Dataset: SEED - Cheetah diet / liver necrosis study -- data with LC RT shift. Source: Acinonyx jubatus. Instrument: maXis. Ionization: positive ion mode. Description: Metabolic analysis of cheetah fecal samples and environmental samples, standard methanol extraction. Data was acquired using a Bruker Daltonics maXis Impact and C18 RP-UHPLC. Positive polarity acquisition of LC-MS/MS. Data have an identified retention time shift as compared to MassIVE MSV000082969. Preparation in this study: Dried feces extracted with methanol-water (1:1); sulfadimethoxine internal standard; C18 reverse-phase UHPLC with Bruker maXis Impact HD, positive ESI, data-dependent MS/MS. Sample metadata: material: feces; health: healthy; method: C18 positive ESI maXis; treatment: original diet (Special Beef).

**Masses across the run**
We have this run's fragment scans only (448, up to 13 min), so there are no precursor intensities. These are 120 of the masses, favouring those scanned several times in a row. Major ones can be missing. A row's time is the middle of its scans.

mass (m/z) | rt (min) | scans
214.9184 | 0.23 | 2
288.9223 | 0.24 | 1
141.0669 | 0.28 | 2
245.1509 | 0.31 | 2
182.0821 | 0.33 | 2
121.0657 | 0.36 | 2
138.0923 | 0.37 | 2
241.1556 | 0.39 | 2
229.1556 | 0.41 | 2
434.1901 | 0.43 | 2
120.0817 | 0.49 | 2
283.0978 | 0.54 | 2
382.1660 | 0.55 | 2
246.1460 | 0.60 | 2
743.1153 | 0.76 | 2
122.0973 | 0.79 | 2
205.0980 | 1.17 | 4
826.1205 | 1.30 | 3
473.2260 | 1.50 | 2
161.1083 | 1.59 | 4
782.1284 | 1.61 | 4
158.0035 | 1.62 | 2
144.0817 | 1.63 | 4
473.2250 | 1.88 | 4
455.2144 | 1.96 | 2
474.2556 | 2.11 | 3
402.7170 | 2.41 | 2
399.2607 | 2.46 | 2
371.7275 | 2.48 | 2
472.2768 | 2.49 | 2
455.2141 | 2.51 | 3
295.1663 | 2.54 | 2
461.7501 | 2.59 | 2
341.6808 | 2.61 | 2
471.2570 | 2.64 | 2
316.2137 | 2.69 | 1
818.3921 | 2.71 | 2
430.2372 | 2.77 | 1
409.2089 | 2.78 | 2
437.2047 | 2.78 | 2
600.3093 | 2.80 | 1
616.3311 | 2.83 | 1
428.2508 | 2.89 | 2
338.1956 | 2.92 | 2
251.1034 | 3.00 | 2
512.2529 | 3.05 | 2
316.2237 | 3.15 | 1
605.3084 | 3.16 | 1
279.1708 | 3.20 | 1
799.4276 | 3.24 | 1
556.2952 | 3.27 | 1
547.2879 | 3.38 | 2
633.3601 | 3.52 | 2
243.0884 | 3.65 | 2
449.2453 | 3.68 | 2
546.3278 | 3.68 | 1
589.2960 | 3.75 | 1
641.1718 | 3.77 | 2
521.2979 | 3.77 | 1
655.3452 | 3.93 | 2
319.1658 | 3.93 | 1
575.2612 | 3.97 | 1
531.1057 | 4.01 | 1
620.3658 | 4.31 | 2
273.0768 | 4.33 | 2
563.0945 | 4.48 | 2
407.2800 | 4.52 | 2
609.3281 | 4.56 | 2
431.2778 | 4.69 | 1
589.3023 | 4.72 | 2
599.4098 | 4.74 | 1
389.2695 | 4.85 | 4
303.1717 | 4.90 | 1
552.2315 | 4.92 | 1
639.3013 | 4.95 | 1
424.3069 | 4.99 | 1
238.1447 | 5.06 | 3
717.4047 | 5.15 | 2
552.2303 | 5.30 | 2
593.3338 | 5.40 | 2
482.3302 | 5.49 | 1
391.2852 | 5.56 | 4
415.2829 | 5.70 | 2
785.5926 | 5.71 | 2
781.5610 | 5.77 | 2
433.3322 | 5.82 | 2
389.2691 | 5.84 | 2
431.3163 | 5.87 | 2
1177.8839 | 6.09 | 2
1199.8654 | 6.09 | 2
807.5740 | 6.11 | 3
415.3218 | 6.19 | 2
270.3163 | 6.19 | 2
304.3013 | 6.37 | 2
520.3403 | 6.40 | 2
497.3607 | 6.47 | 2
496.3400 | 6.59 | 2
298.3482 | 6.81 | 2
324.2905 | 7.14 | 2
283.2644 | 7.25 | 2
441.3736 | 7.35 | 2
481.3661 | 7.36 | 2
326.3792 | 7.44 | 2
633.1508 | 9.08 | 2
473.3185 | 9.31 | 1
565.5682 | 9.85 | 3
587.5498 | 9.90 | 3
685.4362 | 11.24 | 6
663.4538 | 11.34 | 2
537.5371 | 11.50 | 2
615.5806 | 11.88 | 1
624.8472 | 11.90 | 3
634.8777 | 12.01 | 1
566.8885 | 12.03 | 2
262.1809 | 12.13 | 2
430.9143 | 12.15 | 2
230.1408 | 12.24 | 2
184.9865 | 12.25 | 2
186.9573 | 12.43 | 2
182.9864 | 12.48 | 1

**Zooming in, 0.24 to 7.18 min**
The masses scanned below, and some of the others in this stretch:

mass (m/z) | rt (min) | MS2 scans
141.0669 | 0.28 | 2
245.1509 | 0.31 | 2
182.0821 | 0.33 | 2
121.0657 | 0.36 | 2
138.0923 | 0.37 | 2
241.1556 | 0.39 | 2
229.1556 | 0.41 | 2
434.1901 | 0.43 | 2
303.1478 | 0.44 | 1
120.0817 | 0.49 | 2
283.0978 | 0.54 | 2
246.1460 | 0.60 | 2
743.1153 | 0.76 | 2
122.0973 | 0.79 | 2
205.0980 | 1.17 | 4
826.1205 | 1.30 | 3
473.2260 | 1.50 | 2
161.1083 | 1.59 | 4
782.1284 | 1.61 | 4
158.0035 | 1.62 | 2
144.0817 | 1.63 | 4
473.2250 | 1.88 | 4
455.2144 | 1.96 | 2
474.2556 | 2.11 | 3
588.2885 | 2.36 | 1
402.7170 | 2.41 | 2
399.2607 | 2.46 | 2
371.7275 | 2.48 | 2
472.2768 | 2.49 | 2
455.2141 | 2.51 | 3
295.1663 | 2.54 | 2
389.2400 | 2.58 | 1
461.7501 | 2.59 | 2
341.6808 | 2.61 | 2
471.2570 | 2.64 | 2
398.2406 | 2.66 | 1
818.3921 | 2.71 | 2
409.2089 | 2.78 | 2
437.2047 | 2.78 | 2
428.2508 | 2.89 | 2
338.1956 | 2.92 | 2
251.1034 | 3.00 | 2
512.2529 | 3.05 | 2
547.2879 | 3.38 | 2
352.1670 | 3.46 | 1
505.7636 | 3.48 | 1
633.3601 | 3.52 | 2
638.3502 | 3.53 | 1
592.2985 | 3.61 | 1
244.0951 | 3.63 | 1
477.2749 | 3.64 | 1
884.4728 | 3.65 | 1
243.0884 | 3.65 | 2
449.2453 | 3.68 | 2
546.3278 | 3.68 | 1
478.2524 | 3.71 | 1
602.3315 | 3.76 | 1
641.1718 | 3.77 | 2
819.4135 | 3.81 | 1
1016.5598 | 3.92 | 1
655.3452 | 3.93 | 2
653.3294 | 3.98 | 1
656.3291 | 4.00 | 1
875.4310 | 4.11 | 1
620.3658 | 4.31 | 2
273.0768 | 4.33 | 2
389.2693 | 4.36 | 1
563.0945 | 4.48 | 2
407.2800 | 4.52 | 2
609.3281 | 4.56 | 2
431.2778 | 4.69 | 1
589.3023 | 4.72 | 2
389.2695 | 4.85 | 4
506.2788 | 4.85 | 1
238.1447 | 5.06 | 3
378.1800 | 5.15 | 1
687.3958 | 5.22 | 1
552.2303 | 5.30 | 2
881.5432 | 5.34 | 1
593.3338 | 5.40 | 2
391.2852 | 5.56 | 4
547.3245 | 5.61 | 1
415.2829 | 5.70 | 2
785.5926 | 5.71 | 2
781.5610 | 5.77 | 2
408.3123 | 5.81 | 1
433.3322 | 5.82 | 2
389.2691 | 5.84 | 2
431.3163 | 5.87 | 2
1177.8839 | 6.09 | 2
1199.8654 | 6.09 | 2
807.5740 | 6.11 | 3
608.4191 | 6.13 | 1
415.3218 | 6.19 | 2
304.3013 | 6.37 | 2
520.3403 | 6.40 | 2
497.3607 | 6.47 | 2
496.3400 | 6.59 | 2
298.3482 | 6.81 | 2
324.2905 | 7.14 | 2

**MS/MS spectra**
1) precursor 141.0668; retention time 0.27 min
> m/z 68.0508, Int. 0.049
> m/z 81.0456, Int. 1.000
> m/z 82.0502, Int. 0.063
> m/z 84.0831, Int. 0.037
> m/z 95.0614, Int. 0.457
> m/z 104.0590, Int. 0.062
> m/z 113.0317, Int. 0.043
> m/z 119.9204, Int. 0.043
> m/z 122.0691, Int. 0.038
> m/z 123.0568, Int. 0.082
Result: Tentatively imidazole propionate, O=C(O)CCc1c[nH]cn1 (C6H8N2O2, [M+H]+). Class: Azoles.
Annotated peaks:
  68.0508 = C4H6N+ loss of C2H3NO2
  81.0456 = C4H5N2+ loss of C2H4O2
  95.0614 = C5H7N2+ loss of CH2O2
  123.0568 = C6H7N2O+ loss of H2O
Ranked candidates for C6H8N2O2 [M+H]+:
  70% imidazole propionate, O=C(O)CCc1c[nH]cn1
  30% none of these

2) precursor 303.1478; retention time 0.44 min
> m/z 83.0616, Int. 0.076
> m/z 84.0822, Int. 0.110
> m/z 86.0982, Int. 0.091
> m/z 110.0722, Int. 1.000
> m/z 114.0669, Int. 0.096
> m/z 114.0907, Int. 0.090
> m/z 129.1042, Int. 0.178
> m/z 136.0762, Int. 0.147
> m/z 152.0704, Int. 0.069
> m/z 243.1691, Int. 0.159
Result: By mass alone: 129.1042 C6H13N2O+, 86.0982 C5H12N+, 84.0822 C5H10N+, 83.0616 C4H7N2+. Formula: undetermined. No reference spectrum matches.

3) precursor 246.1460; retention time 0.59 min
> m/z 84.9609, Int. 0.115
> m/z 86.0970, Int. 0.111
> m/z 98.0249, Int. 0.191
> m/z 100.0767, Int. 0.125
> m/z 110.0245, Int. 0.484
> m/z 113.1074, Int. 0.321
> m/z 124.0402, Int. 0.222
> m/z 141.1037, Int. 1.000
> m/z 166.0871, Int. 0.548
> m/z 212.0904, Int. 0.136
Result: Tentatively Asn-Leu, CC(C)CC(NC(=O)C(N)CC(N)=O)C(=O)O or a related isomer (C10H19N3O4, [M+H]+). Class: Carboxylic acids and derivatives.
Annotated peaks:
  86.0970 = C5H12N+ loss of C5H8N2O4
  98.0249 = C4H4NO2+ loss of C6H16N2O2
  100.0767 = C5H10NO+ loss of C5H10N2O3
  110.0245 = C5H4NO2+
  113.1074 = C6H13N2+ loss of C4H7NO4
  124.0402 = C6H6NO2+
  141.1037 = C7H13N2O+ loss of C3H7NO3
  166.0871 = C9H12NO2+

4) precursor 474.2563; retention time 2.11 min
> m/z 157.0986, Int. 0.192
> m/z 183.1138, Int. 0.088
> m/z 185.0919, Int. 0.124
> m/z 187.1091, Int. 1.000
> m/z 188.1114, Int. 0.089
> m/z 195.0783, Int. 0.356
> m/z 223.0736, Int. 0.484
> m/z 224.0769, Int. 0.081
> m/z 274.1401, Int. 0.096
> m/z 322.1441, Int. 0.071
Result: Formula: undetermined. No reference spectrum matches.

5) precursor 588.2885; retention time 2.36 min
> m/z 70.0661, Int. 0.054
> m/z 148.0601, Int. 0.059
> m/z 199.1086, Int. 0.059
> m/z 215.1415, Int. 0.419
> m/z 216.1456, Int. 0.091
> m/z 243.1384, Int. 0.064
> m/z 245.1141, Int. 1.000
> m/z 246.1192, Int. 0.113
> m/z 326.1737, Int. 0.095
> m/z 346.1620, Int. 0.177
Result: C25H42N5O11+; most likely C25H41N5O11 as [M+H]+. No structure assigned. Class: Polypeptides.
Annotated peaks:
  70.0661 = C4H8N+
  199.1086 = C9H15N2O3+
  215.1415 = C10H19N2O3+
  243.1384 = C16H19O2+
  245.1141 = C10H17N2O5+
  326.1737 = C15H24N3O5+
  346.1620 = C14H24N3O7+
Ranked candidates for C25H41N5O11 [M+H]+:
  13% CCC(C)C(NC(=O)C(N)CCC(=O)O)C(=O)NC(C(=O)N1CCCC1C(=O)NC(CCC(=O)O)C(=O)O)C(C)O (in silico)
  6% CC(C)CC(NC(=O)C(N)CCC(=O)O)C(=O)NC(C(=O)N1CCCC1C(=O)NC(CCC(=O)O)C(=O)O)C(C)O (in silico)
  81% none of these

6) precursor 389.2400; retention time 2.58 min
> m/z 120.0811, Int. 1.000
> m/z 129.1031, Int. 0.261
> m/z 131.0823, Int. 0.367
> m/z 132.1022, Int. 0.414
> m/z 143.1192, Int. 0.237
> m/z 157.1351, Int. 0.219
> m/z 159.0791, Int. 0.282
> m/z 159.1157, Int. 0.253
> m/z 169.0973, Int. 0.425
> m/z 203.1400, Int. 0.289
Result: C17H33N4O6+; most likely C17H32N4O6 as [M+H]+. No structure assigned. Class: Polypeptides. This scan alone may not settle the call.
Annotated peaks:
  120.0811 = C8H10N+
  129.1031 = C6H13N2O+
  131.0823 = C5H11N2O2+
  132.1022 = C6H14NO2+
  143.1192 = C7H15N2O+
  157.1351 = C8H17N2O+
  159.0791 = C9H9N3+•
  169.0973 = C8H13N2O2+
  203.1400 = C9H19N2O3+ loss of C8H14N2O3

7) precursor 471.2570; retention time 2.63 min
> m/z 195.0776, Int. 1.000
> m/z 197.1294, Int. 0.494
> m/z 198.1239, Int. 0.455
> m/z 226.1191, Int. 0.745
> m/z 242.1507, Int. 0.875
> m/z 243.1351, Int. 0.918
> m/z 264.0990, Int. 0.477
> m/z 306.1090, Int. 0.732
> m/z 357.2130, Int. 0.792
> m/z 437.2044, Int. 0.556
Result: C20H35N6O7+; most likely C20H34N6O7 as [M+H]+. No structure assigned.
Annotated peaks:
  195.0776 = C9H11N2O3+
  197.1294 = C10H17N2O2+
  226.1191 = C10H16N3O3+
  242.1507 = C11H20N3O3+
  264.0990 = C12H14N3O4+
Ranked candidates for C20H34N6O7 [M+H]+:
  12% CC(C)CC(NC(=O)C(CCC(N)=O)NC(=O)C1CCCN1C(=O)C(N)CC(N)=O)C(=O)O (in silico)
  7% CCC(C)C(NC(=O)C(CCC(N)=O)NC(=O)C1CCCN1C(=O)C(N)CC(N)=O)C(=O)O (in silico)
  81% none of these

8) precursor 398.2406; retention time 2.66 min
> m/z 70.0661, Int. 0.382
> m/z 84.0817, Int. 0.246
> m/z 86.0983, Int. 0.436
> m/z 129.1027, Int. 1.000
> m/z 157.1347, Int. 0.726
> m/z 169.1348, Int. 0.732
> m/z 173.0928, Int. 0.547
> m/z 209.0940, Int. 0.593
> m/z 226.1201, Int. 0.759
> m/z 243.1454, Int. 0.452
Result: By mass alone: 84.0817 C5H10N+, 70.0661 C4H8N+. Formula: undetermined. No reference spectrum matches.

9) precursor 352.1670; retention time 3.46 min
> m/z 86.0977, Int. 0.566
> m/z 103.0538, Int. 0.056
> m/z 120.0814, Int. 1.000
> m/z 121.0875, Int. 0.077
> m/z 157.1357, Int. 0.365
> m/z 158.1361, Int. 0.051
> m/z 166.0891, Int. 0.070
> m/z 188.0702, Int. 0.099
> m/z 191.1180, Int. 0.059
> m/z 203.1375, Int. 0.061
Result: Tentatively H-phe-trp-oh, NC(Cc1ccccc1)C(=O)NC(Cc1c[nH]c2ccccc12)C(=O)O or a related isomer (C20H21N3O3, [M+H]+). Class: Carboxylic acids and derivatives.
Annotated peaks:
  86.0977 = C5H12N+
  103.0538 = C8H7+
  120.0814 = C8H10N+
  191.1180 = C11H15N2O+ loss of C9H7NO2
Ranked candidates for C20H21N3O3 [M+H]+:
  42% H-phe-trp-oh, NC(Cc1ccccc1)C(=O)NC(Cc1c[nH]c2ccccc12)C(=O)O
  58% none of these

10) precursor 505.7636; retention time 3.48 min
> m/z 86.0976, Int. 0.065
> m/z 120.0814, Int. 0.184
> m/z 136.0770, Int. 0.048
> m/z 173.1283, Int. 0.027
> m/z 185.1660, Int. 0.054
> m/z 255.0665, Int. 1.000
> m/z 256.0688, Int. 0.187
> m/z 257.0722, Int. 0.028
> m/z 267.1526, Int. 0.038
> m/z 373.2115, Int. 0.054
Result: By mass alone: 120.0814 C8H10N+, 86.0976 C5H12N+. Formula: undetermined. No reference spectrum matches.

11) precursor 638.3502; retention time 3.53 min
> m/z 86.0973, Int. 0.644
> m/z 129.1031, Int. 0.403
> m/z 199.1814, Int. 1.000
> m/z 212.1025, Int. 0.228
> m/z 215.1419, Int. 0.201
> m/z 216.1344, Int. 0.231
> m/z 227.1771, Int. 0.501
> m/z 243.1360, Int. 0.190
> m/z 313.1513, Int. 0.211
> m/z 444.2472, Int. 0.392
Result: C29H48N7O9+; most likely C29H47N7O9 as [M+H]+. No structure assigned. This scan alone may not settle the call.
Annotated peaks:
  86.0973 = C5H12N+
  129.1031 = C6H13N2O+
  199.1814 = C11H23N2O+
  215.1419 = C10H19N2O3+
  227.1771 = C12H23N2O2+
Ranked candidates for C29H47N7O9 [M+H]+:
  6% CCC(C)C(NC(=O)C1CCCN1C(=O)CNC(=O)C(NC(=O)C1CCCN1C(=O)C1CCCN1C(=O)CN)C(C)O)C(=O)O (in silico)
  4% CC(C)CC(NC(=O)C1CCCN1C(=O)CNC(=O)C(NC(=O)C1CCCN1C(=O)C1CCCN1C(=O)CN)C(C)O)C(=O)O (in silico)
  90% none of these

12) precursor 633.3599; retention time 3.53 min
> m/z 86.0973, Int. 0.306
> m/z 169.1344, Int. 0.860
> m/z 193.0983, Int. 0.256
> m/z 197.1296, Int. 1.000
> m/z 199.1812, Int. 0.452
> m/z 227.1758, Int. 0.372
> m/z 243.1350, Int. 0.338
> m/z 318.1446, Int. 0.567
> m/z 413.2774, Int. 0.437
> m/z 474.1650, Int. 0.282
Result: C31H49N6O8+; most likely C31H48N6O8 as [M+H]+. No structure assigned. Class: Polypeptides.
Annotated peaks:
  86.0973 = C5H12N+
  169.1344 = C9H17N2O+
  193.0983 = C10H13N2O2+
  197.1296 = C10H17N2O2+
  199.1812 = C11H23N2O+
Ranked candidates for C31H48N6O8 [M+H]+:
  20% CC(C)C(NC(=O)C(NC(=O)C(NC(=O)C1CCCN1C(=O)C(Cc1ccc(O)cc1)NC(=O)CN)C(C)C)C(C)C)C(=O)O (in silico)
  80% none of these

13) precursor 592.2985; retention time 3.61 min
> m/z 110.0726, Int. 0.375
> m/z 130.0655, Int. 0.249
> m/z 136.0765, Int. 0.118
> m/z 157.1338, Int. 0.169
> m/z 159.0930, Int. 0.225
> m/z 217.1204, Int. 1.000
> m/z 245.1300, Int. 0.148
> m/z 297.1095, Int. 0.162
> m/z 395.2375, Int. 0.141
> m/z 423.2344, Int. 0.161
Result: C28H42N5O9+; most likely C28H41N5O9 as [M+H]+. No structure assigned. This scan alone may not settle the call.
Annotated peaks:
  110.0726 = C5H8N3+
  130.0655 = C9H8N+
  136.0765 = C8H10NO+
  157.1338 = C8H17N2O+
  159.0930 = C10H11N2+
  217.1204 = C9H17N2O4+
  245.1300 = C14H17N2O2+
  297.1095 = C13H17N2O6+
  395.2375 = C24H31N2O3+ loss of C4H11N3O6
  423.2344 = C18H35N2O9+ loss of C10H7N3

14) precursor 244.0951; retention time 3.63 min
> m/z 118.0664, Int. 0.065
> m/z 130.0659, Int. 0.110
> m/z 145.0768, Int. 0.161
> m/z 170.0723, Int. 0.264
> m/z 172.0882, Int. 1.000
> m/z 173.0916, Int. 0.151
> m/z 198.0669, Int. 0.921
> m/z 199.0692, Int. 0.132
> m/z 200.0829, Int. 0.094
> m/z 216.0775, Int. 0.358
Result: By mass alone: 130.0659 C9H8N+, 118.0664 C8H8N+. Formula candidates: C12H13F3NO+ 0.11. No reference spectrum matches.

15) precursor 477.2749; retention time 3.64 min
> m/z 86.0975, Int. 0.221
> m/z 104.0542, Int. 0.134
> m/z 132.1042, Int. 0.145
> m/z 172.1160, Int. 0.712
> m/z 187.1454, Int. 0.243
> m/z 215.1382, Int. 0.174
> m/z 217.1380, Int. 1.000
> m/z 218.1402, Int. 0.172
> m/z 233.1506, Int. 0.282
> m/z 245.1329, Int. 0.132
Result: Tentatively CCC(C)C(NC(=O)C(N)CCSC)C(=O)NC(C(=O)NC(CC(C)C)C(=O)O)C(C)O or a related isomer (C21H40N4O6S, [M+H]+).
Annotated peaks:
  86.0975 = C5H12N+
  104.0542 = C4H10NS+
  172.1160 = C9H18NS+
  187.1454 = C9H19N2O2+
  217.1380 = C10H21N2OS+
  233.1506 = C10H21N2O4+

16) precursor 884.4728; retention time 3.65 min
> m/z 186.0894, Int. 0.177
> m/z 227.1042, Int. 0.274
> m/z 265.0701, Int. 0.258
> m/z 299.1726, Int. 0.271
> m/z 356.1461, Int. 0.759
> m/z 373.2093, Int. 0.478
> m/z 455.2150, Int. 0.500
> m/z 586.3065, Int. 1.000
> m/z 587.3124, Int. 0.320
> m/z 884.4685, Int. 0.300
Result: Formula: undetermined. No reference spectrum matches.

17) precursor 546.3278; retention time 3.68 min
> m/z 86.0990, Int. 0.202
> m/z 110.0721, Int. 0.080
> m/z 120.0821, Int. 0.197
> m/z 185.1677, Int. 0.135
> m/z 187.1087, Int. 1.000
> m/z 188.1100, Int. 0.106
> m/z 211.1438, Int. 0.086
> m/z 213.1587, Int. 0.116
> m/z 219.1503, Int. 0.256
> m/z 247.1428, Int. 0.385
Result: Ion formula probably C28H44N5O6+. This scan alone may not settle the call.
Annotated peaks:
  110.0721 = C5H8N3+
  120.0821 = C8H10N+
  187.1087 = C8H15N2O3+
  219.1503 = C13H19N2O+
  247.1428 = C9H19N4O4+

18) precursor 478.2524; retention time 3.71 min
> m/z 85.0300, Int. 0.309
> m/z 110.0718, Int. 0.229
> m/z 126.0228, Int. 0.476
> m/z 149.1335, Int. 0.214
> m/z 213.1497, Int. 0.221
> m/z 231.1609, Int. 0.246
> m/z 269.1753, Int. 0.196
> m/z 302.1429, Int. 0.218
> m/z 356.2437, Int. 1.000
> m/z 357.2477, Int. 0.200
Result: By mass alone: 149.1335 C11H17+, 85.0300 C4H5O2+. Formula: undetermined. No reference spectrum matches.

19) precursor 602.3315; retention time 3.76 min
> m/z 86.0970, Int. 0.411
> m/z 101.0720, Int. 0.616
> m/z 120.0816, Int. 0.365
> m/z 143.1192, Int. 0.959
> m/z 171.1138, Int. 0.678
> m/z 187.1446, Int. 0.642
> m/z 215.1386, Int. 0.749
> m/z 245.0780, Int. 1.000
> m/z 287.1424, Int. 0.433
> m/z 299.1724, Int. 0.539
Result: By mass alone: 120.0816 C8H10N+, 101.0720 C4H9N2O+, 86.0970 C5H12N+. Formula: undetermined. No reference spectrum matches.

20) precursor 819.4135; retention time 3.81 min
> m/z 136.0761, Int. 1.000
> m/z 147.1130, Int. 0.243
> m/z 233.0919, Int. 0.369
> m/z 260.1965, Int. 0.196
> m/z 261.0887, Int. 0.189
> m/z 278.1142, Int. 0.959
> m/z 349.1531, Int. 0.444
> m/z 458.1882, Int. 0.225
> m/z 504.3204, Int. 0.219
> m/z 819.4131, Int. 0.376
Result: By mass alone: 147.1130 C6H15N2O2+. Formula: undetermined. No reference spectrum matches.

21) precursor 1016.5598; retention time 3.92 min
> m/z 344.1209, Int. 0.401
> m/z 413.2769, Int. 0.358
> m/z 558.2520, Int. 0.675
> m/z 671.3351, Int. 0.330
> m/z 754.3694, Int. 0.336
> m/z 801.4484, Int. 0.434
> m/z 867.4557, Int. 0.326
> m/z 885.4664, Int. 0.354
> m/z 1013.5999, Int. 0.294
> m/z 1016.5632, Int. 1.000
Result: Ion formula probably C44H78N11O16+.
Annotated peaks:
  885.4664 = C39H65N8O15+ loss of C5H13N3O
  1016.5632 = precursor

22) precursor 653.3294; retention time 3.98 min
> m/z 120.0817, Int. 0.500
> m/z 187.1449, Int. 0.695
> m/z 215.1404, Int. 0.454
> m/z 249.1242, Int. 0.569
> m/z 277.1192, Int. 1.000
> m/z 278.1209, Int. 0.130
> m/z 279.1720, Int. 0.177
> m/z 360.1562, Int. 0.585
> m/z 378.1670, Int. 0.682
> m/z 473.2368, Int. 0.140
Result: By mass alone: 120.0817 C8H10N+. Formula: undetermined. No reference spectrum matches.

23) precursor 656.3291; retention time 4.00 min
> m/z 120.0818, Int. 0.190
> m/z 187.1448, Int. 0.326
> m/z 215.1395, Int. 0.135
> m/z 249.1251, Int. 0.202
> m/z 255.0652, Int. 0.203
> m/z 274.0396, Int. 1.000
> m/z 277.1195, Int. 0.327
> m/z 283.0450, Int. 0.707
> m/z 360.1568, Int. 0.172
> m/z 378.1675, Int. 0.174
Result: C33H46N5O9+; most likely C33H45N5O9 as [M+H]+. No structure assigned. Class: Carboxylic acids and derivatives. This scan alone may not settle the call.
Annotated peaks:
  120.0818 = C8H10N+
  187.1448 = C9H19N2O2+
  215.1395 = C10H19N2O3+
  249.1251 = C13H17N2O3+
  277.1195 = C14H17N2O4+
  360.1568 = C18H22N3O5+
  378.1675 = C18H24N3O6+
Ranked candidates for C33H45N5O9 [M+H]+:
  14% CCC(C)C(NC(=O)C(NC(=O)C(CCC(=O)O)NC(=O)C(N)Cc1ccccc1)C(C)O)C(=O)NC(Cc1ccccc1)C(=O)O (in silico)
  86% none of these

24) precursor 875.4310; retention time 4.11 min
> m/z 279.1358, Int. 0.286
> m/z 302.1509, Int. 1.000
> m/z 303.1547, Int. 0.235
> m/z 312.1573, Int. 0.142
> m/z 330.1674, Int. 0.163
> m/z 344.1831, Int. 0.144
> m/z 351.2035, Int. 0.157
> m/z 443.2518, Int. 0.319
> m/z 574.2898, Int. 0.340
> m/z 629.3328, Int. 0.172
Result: Ion formula probably C41H63N8O11S+.

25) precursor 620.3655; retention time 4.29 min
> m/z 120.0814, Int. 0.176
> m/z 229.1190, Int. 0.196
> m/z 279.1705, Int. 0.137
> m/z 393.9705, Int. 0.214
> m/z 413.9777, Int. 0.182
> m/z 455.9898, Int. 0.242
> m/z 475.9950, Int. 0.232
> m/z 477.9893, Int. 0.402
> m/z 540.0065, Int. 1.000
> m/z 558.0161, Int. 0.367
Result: Ion formula C31H50N5O8+; adduct and structure open. This scan alone may not settle the call. Some main peaks are unassigned, so the spectrum may be mixed.

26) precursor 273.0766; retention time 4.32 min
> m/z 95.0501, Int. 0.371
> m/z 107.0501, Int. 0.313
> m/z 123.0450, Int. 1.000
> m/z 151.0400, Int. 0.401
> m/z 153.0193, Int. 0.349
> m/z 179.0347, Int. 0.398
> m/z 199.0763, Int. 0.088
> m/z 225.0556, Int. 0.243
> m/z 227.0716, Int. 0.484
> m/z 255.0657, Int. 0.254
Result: Tentatively BIDD:ER0071, O=C1c2c(O)cc(O)cc2OCC1c1ccc(O)cc1 (C15H12O5, [M+H]+). Class: Isoflavonoids.
Annotated peaks:
  95.0501 = C6H7O+ loss of C9H6O4
  107.0501 = C7H7O+ loss of C8H6O4
  123.0450 = C7H7O2+ loss of C8H6O3
  151.0400 = C8H7O3+ loss of C7H6O2
  153.0193 = C7H5O4+ loss of C8H8O
  179.0347 = C9H7O4+ loss of C6H6O
  199.0763 = C13H11O2+ loss of C2H2O3
  225.0556 = C14H9O3+ loss of CH4O2
  227.0716 = C14H11O3+ loss of CH2O2
  255.0657 = C15H11O4+ loss of H2O
Ranked candidates for C15H12O5 [M+H]+:
  51% BIDD:ER0071, O=C1c2c(O)cc(O)cc2OCC1c1ccc(O)cc1
  18% 6-Hydroxydihydrodaidzein, O=C1c2cc(O)c(O)cc2OCC1c1ccc(O)cc1
  5% 8-Hydroxydihydrodaidzein, O=C1c2ccc(O)c(O)c2OCC1c1ccc(O)cc1
  4% 7,8-dihydroxy-3-(4-hydroxyphenyl)-3,4-dihydrochromen-2-one, O=C1Oc2c(ccc(O)c2O)CC1c1ccc(O)cc1
  22% none of these

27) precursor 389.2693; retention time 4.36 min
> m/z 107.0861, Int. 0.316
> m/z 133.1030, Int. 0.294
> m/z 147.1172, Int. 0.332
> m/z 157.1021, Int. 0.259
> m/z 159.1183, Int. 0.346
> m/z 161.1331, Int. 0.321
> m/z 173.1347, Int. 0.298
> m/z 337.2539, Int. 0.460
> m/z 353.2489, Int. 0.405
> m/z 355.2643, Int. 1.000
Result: Ion formula C24H37O4+; adduct and structure open. Class: Steroids and steroid derivatives.
Annotated peaks:
  107.0861 = C8H11+
  133.1030 = C10H13+
  147.1172 = C11H15+
  157.1021 = C12H13+
  159.1183 = C12H15+
  161.1331 = C12H17+
  173.1347 = C13H17+
  353.2489 = C24H33O2+ loss of 2 H2O

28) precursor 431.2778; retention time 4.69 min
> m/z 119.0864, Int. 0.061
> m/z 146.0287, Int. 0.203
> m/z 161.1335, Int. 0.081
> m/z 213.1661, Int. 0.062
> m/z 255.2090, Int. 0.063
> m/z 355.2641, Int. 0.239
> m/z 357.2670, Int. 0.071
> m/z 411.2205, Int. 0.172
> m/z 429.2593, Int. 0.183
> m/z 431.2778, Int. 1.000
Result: Ion formula C24H40NaO5+; adduct and structure open.

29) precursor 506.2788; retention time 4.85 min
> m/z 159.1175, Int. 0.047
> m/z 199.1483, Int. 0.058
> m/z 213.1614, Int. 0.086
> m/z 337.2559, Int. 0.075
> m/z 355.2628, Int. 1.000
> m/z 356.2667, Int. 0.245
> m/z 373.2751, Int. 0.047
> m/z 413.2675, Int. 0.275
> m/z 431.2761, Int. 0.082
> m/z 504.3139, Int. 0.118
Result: Ion formula probably C24H44NO8S+. This ion alone may not settle the call.

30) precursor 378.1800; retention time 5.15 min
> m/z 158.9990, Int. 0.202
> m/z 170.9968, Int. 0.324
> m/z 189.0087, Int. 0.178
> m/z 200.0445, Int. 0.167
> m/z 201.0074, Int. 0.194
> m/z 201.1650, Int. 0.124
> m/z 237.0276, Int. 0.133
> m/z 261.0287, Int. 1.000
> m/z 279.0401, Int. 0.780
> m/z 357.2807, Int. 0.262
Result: Formula: undetermined. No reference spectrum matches.

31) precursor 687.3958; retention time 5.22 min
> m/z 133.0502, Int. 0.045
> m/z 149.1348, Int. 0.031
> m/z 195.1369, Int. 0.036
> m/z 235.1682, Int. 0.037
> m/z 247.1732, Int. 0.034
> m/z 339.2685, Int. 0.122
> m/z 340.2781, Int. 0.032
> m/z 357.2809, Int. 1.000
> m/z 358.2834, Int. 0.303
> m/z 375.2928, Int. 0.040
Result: C35H59O13+; most likely C35H58O13 as [M+H]+. No structure assigned. Class: Steroids and steroid derivatives.
Annotated peaks:
  133.0502 = C5H9O4+
  339.2685 = C24H35O+
  357.2809 = C24H37O2+
  375.2928 = C24H39O3+

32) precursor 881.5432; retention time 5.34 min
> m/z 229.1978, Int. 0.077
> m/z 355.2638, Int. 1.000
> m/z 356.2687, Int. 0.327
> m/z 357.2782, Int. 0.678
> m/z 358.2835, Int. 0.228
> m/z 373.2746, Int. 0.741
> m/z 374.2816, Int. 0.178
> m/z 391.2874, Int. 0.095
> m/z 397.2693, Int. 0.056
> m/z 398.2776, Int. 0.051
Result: Ion formula probably C49H78NaO12+. This ion alone may not settle the call.
Annotated peaks:
  229.1978 = C17H25+
  357.2782 = C22H38NaO2+

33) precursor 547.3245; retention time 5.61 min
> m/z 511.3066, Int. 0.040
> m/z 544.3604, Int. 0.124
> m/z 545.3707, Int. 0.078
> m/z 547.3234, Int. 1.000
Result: Ion formula C29H48NaO8+; adduct and structure open. This ion alone may not settle the call.

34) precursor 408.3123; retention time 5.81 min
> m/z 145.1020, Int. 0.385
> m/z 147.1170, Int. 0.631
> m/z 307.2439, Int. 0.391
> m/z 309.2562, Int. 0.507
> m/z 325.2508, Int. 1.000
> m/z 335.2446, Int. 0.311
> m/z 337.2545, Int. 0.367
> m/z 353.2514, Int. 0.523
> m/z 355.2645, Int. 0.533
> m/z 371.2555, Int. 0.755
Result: Ion formula C24H42NO4+; adduct and structure open.

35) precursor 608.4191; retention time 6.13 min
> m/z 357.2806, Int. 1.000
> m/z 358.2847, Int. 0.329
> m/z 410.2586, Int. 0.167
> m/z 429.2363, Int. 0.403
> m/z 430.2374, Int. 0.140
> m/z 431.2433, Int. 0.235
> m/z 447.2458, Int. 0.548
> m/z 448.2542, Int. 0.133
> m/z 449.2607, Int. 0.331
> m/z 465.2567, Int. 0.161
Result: Formula: undetermined. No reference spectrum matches.

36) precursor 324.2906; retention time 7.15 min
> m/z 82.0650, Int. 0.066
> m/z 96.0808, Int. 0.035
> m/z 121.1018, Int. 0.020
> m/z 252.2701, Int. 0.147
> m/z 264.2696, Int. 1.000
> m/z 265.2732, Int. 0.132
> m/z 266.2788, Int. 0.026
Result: Probably Cer 20:1;O2, C20H39NO3, as [M+H-H2O]+.
Annotated peaks:
  82.0650 = C5H8N+
  252.2701 = C17H34N+ loss of C3H4O2
  264.2696 = C18H34N+ loss of C2H4O2

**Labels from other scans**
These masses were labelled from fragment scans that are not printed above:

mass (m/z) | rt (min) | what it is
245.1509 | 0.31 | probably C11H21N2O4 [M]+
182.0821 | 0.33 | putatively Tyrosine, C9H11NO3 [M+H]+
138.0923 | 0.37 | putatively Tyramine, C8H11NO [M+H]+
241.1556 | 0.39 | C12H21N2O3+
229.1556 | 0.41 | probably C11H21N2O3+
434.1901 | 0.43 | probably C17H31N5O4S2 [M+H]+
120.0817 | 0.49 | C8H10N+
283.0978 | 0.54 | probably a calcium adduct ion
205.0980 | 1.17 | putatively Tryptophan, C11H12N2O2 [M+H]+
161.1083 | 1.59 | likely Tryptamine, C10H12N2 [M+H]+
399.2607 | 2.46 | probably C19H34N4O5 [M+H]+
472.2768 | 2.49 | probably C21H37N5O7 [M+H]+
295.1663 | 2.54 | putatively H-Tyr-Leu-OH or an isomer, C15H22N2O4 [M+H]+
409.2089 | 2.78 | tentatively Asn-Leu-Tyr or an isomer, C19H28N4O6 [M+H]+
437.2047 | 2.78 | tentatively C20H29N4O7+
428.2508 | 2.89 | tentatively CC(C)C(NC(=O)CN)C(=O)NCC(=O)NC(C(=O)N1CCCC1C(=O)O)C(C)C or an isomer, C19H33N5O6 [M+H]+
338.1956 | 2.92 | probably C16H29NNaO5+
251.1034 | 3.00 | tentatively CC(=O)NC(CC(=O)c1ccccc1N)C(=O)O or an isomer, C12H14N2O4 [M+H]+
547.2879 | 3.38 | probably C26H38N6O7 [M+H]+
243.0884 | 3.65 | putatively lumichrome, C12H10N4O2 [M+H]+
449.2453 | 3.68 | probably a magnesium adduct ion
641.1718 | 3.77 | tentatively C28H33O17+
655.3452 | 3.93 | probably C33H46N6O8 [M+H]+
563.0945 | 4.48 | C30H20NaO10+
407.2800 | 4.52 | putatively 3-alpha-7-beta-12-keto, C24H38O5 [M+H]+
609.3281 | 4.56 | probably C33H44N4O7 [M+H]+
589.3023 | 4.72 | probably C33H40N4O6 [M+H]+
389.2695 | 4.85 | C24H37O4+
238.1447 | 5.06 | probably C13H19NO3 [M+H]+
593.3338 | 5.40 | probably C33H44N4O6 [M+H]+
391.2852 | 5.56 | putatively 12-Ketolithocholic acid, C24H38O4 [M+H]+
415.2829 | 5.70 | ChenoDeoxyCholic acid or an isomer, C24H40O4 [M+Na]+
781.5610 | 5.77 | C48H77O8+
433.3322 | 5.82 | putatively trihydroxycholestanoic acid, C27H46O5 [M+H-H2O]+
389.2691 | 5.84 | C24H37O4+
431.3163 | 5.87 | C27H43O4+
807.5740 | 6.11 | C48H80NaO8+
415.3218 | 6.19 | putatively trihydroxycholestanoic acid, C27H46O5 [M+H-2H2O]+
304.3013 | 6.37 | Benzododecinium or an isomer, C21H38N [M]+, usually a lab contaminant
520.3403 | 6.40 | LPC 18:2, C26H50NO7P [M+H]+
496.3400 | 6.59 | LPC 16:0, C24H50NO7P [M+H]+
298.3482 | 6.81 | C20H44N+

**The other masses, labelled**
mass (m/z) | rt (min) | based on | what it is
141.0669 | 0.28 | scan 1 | tentatively imidazole propionate, C6H8N2O2 [M+H]+
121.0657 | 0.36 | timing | probably [M+H-NH3]+ of the molecule that gives 138.0923 (putatively Tyramine)
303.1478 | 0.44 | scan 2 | unknown
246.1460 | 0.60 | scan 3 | tentatively Asn-Leu or an isomer, C10H19N3O4 [M+H]+
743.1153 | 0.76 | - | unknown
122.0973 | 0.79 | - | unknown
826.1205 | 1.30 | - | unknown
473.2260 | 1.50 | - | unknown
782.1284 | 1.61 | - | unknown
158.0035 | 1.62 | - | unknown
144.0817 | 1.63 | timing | probably [M+H-NH3]+ of the molecule that gives 161.1083 (likely Tryptamine)
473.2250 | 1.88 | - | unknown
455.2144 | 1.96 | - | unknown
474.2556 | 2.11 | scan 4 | unknown
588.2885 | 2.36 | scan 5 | probably C25H41N5O11 [M+H]+
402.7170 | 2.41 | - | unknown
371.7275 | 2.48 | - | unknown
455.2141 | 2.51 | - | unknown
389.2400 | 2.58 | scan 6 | probably C17H32N4O6 [M+H]+
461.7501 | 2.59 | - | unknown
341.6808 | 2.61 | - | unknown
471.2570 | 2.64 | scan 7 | probably C20H34N6O7 [M+H]+
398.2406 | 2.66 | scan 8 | unknown
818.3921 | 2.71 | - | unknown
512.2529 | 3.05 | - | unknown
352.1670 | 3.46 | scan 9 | tentatively H-phe-trp-oh or an isomer, C20H21N3O3 [M+H]+
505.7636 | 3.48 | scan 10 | unknown
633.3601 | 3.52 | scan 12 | probably C31H48N6O8 [M+H]+
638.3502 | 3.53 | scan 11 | probably C29H47N7O9 [M+H]+
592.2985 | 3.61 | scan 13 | probably C28H41N5O9 [M+H]+
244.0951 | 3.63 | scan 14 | unknown
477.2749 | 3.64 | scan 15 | tentatively CCC(C)C(NC(=O)C(N)CCSC)C(=O)NC(C(=O)NC(CC(C)C)C(=O)O)C(C)O or an isomer, C21H40N4O6S [M+H]+
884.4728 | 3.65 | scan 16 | unknown
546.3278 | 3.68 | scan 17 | tentatively C28H44N5O6+
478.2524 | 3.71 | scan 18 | unknown
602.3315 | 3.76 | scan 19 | unknown
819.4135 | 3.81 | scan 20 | unknown
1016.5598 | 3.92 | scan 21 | tentatively C44H78N11O16+
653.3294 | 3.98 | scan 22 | unknown
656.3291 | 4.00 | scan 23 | probably C33H45N5O9 [M+H]+
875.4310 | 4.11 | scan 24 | tentatively C41H63N8O11S+
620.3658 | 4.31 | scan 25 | probably C31H50N5O8+ (the spectrum may be mixed)
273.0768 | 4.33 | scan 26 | tentatively BIDD:ER0071, C15H12O5 [M+H]+
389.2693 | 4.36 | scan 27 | C24H37O4+
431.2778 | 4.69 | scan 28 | probably C24H40NaO5+
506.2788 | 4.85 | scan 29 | tentatively C24H44NO8S+
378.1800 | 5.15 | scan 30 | unknown
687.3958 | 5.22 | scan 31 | probably C35H58O13 [M+H]+
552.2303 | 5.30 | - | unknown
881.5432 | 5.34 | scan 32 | tentatively C49H78NaO12+
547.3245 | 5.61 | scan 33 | probably C29H48NaO8+
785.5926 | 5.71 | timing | probably [2M+H]+ of the molecule that gives 415.2829 (ChenoDeoxyCholic acid or an isomer)
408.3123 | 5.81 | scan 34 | probably C24H42NO4+
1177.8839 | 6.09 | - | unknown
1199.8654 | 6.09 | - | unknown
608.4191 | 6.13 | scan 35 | unknown
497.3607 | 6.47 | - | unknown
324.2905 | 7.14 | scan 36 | likely Cer 20:1;O2, C20H39NO3 [M+H-H2O]+

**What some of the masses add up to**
- At 0.37 min, 2 masses probably come from one molecule, putatively Tyramine (C8H11NO): 138.0923 [M+H]+ and 121.0657 [M+H-NH3]+.
- At 1.59 min, 2 masses probably come from one molecule, likely Tryptamine (C10H12N2): 161.1083 [M+H]+ and 144.0817 [M+H-NH3]+.
- At 5.70 min, 2 masses probably come from one molecule, ChenoDeoxyCholic acid or an isomer (C24H40O4): 415.2829 [M+Na]+ and 785.5926 [2M+H]+.